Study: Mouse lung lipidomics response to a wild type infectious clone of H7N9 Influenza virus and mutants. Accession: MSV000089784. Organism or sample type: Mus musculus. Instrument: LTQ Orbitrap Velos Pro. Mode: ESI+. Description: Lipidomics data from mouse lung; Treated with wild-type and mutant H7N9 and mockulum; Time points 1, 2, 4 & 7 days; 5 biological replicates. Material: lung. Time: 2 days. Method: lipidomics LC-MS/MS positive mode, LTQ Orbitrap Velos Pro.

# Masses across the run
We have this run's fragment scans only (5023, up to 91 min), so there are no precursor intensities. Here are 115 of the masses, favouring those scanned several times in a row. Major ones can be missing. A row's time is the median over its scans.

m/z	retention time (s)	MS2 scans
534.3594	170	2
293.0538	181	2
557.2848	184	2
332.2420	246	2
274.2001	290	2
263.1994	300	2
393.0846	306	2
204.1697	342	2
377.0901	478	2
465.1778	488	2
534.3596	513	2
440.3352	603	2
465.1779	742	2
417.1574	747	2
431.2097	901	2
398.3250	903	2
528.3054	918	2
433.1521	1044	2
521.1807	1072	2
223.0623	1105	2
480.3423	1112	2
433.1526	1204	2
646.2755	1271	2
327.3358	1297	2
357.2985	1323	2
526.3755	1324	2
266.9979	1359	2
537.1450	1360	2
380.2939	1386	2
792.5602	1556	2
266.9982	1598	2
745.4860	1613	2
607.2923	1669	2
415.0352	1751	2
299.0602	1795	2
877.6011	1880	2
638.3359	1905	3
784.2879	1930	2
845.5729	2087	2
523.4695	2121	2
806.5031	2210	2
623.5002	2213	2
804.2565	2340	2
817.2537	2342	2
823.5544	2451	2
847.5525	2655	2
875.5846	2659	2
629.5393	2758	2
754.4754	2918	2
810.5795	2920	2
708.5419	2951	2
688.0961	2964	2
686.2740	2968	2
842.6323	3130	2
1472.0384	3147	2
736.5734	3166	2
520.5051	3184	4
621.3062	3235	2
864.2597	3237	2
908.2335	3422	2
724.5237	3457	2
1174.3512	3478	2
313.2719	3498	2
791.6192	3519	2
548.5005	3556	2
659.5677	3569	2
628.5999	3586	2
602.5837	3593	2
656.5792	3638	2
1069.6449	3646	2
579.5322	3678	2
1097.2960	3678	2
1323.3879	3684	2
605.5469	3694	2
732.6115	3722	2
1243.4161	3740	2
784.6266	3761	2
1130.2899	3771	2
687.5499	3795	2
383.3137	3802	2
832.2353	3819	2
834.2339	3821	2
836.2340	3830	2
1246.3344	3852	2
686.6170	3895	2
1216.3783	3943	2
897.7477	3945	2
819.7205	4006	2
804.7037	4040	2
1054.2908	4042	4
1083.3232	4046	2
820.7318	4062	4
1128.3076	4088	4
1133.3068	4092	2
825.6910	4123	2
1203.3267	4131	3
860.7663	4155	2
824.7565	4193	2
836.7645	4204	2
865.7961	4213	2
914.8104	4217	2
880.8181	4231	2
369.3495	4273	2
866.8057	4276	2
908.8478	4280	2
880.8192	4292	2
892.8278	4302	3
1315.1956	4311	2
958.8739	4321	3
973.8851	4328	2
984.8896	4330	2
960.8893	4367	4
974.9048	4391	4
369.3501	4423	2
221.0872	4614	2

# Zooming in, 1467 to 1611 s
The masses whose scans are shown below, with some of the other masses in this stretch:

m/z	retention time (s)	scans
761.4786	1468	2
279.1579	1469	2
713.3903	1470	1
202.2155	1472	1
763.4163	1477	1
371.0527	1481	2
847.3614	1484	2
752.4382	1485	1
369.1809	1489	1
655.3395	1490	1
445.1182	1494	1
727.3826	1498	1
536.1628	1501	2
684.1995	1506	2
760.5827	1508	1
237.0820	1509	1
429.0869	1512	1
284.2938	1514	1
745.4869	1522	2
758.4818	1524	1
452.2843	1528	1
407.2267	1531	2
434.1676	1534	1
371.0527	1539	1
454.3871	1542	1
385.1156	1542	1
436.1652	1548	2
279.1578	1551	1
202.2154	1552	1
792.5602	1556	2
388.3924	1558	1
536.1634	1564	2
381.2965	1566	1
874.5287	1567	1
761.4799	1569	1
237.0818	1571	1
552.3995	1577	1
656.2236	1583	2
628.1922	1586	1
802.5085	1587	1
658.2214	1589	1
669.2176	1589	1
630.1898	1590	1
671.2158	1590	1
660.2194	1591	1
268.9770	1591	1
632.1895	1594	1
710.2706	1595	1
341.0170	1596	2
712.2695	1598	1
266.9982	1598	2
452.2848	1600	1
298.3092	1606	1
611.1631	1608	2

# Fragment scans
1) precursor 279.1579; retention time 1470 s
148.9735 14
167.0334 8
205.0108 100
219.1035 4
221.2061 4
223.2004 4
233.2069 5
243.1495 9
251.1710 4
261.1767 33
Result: Ion formula C16H23O4+; adduct and structure open. A better scan would help confirm this. Much of the strong signal is not assigned to this ion.

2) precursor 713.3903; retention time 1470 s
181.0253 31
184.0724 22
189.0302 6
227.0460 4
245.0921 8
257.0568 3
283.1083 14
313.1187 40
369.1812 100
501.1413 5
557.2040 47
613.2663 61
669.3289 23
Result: Tentative formulas, best first: C37H63O9P2+, score 0.50. If right, neutral C37H62O9P2, [M+H]+. Assuming C37H63O9P2+: peaks explained: 669.3289 C34H55O9P2+, 613.2663 C30H47O9P2+, 557.2040 C26H39O9P2+, 501.1413 C22H31O9P2+, 369.1812 C19H30O5P+, 313.1187 C15H22O5P+, 283.1083 C14H20O4P+, 245.0921 C11H18O4P+, 189.0302 C7H10O4P+, 181.0253 C5H10O5P+. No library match.

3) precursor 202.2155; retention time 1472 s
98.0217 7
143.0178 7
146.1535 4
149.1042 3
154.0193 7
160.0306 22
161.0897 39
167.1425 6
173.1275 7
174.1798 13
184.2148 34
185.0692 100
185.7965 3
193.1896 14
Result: Best ion formula, uncertain: C12H28NO+. Much of the strong signal is not assigned to this ion.

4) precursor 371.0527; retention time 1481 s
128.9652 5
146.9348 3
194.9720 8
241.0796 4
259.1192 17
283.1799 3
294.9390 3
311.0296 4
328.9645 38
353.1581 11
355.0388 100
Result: Likely metal adduct ion. A better scan would help confirm this.

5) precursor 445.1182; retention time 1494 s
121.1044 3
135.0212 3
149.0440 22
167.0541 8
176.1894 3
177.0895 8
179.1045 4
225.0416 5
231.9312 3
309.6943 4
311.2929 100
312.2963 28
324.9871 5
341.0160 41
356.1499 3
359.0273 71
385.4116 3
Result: Likely siloxane background ion.

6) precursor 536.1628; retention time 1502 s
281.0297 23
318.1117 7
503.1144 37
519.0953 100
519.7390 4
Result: Likely siloxane background ion. A better scan would help confirm this.

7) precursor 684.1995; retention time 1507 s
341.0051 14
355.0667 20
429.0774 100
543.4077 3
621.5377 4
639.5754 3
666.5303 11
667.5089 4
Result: Likely siloxane background ion. A better scan would help confirm this.

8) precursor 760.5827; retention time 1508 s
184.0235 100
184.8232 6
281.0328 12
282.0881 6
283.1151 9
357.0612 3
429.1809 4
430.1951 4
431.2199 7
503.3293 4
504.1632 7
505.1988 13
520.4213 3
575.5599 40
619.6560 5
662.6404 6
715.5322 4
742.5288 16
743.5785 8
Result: A weak lead: PC 34:1, C42H82NO8P, [M+H]+. A better scan would help confirm this.
Peak assignments: 184.0235 C7H6NO5+ | 282.0881 C13H17NO4P+

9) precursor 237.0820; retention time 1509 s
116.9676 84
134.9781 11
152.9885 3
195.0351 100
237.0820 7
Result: Likely inorganic or metal-containing ion.

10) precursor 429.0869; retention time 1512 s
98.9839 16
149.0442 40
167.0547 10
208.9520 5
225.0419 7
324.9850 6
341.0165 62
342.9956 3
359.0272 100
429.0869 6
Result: Likely siloxane background ion.

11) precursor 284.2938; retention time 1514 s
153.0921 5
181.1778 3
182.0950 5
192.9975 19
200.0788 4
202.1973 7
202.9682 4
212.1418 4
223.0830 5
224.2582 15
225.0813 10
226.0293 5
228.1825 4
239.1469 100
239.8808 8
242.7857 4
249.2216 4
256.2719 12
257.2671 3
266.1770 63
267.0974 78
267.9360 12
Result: Best ion formula, uncertain: C18H38NO+. Much of the strong signal is not assigned to this ion.

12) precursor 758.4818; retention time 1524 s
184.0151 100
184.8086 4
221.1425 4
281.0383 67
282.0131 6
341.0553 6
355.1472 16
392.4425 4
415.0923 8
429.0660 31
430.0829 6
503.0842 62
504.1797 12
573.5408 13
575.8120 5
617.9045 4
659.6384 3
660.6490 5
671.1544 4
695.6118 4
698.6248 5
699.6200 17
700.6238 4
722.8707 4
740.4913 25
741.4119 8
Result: Best ion formula, uncertain: C44H64N5O6+. This ion alone may not settle the call.
Peak assignments: 355.1472 C28H19+ | 415.0923 C23H15N2O6+

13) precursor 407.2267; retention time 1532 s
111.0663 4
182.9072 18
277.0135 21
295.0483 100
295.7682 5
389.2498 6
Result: Ion formula C20H39O4S2+; adduct and structure open. A better scan would help confirm this. Much of the strong signal is not assigned to this ion.

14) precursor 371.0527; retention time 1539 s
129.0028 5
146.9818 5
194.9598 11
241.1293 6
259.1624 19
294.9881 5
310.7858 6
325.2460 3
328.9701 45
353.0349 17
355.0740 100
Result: Likely metal adduct ion. A better scan would help confirm this.

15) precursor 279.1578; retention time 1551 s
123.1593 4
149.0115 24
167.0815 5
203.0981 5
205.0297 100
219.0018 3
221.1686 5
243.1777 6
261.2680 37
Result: Ion formula C16H23O4+; adduct and structure open. A better scan would help confirm this. Much of the strong signal is not assigned to this ion.

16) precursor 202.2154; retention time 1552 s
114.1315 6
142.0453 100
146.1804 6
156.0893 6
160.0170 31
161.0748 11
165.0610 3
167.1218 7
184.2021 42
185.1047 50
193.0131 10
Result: Best ion formula, uncertain: C12H28NO+. Much of the strong signal is not assigned to this ion.

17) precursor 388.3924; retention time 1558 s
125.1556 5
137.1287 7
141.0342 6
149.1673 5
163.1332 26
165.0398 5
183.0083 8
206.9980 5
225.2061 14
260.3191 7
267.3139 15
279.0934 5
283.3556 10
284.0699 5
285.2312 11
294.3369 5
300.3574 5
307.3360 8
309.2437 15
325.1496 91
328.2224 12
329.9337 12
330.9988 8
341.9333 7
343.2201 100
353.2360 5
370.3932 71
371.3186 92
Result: Best ion formula, uncertain: C27H50N+. A better scan would help confirm this.

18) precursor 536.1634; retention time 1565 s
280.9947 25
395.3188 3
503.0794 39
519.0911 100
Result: Likely siloxane background ion. A better scan would help confirm this.

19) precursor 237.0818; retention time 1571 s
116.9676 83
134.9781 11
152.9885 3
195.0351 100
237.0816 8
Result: Likely inorganic or metal-containing ion.

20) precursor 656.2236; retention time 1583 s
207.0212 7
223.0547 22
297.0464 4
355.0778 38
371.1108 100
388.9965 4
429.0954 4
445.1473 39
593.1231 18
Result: Likely siloxane background ion. A better scan would help confirm this.

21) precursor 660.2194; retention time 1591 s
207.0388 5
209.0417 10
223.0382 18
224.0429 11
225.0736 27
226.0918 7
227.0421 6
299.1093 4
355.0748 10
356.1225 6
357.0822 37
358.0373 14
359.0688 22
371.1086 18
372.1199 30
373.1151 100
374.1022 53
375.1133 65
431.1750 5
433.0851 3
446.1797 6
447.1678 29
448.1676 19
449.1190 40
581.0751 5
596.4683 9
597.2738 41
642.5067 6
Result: No confident formula. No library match.

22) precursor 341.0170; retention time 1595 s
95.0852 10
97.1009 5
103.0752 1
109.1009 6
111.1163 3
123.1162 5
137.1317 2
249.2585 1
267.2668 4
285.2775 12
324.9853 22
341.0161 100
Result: By mass alone: 137.1317 C10H17+, 123.1162 C9H15+, 111.1163 C8H15+, 109.1009 C8H13+, 97.1009 C7H13+, 95.0852 C7H11+. No confident formula. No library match.

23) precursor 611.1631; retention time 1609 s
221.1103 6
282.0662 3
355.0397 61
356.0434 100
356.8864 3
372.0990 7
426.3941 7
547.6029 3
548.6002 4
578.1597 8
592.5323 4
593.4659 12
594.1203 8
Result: Likely siloxane background ion. A better scan would help confirm this.

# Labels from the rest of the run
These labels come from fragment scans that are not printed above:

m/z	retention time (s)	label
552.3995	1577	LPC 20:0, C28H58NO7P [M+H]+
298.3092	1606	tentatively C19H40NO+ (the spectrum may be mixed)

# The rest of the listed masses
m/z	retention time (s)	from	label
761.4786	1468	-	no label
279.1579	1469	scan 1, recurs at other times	probably C16H23O4+ (the spectrum may be mixed) (perhaps background, or a peak's tail)
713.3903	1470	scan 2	no label
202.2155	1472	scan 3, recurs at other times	tentatively C12H28NO+ (the spectrum may be mixed) (perhaps background, or a peak's tail)
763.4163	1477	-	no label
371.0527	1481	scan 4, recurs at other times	probably a metal adduct ion (perhaps background, or a peak's tail)
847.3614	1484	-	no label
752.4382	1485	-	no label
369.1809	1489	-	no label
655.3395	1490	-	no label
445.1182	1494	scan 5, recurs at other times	probably a siloxane background ion (perhaps background, or a peak's tail)
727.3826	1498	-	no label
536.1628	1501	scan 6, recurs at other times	probably a siloxane background ion (perhaps background, or a peak's tail)
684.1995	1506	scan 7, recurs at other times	probably a siloxane background ion (perhaps background, or a peak's tail)
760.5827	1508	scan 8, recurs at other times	tentatively PC 34:1, C42H82NO8P [M+H]+ (perhaps background, or a peak's tail)
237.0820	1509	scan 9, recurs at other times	probably an inorganic or metal-containing ion (perhaps background, or a peak's tail)
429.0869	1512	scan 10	probably a siloxane background ion
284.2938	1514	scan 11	tentatively C18H38NO+ (the spectrum may be mixed)
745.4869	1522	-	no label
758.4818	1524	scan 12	tentatively C44H64N5O6+
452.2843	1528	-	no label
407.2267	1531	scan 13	probably C20H39O4S2+ (the spectrum may be mixed)
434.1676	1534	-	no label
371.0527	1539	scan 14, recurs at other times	probably a metal adduct ion (perhaps background, or a peak's tail)
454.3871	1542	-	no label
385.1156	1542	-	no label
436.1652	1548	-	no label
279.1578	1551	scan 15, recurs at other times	probably C16H23O4+ (the spectrum may be mixed) (perhaps background, or a peak's tail)
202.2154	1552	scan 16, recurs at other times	tentatively C12H28NO+ (the spectrum may be mixed) (perhaps background, or a peak's tail)
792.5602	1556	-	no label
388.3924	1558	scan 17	tentatively C27H50N+
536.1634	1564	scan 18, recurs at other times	probably a siloxane background ion (perhaps background, or a peak's tail)
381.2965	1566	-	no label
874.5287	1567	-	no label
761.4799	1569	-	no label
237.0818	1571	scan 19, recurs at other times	probably an inorganic or metal-containing ion (perhaps background, or a peak's tail)
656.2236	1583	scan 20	probably a siloxane background ion
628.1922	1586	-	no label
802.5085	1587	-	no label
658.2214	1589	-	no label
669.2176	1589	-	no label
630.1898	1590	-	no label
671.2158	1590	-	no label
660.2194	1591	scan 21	no label
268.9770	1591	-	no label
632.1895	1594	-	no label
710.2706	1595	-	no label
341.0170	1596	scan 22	no label
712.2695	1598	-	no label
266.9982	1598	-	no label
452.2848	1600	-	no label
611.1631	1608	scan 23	probably a siloxane background ion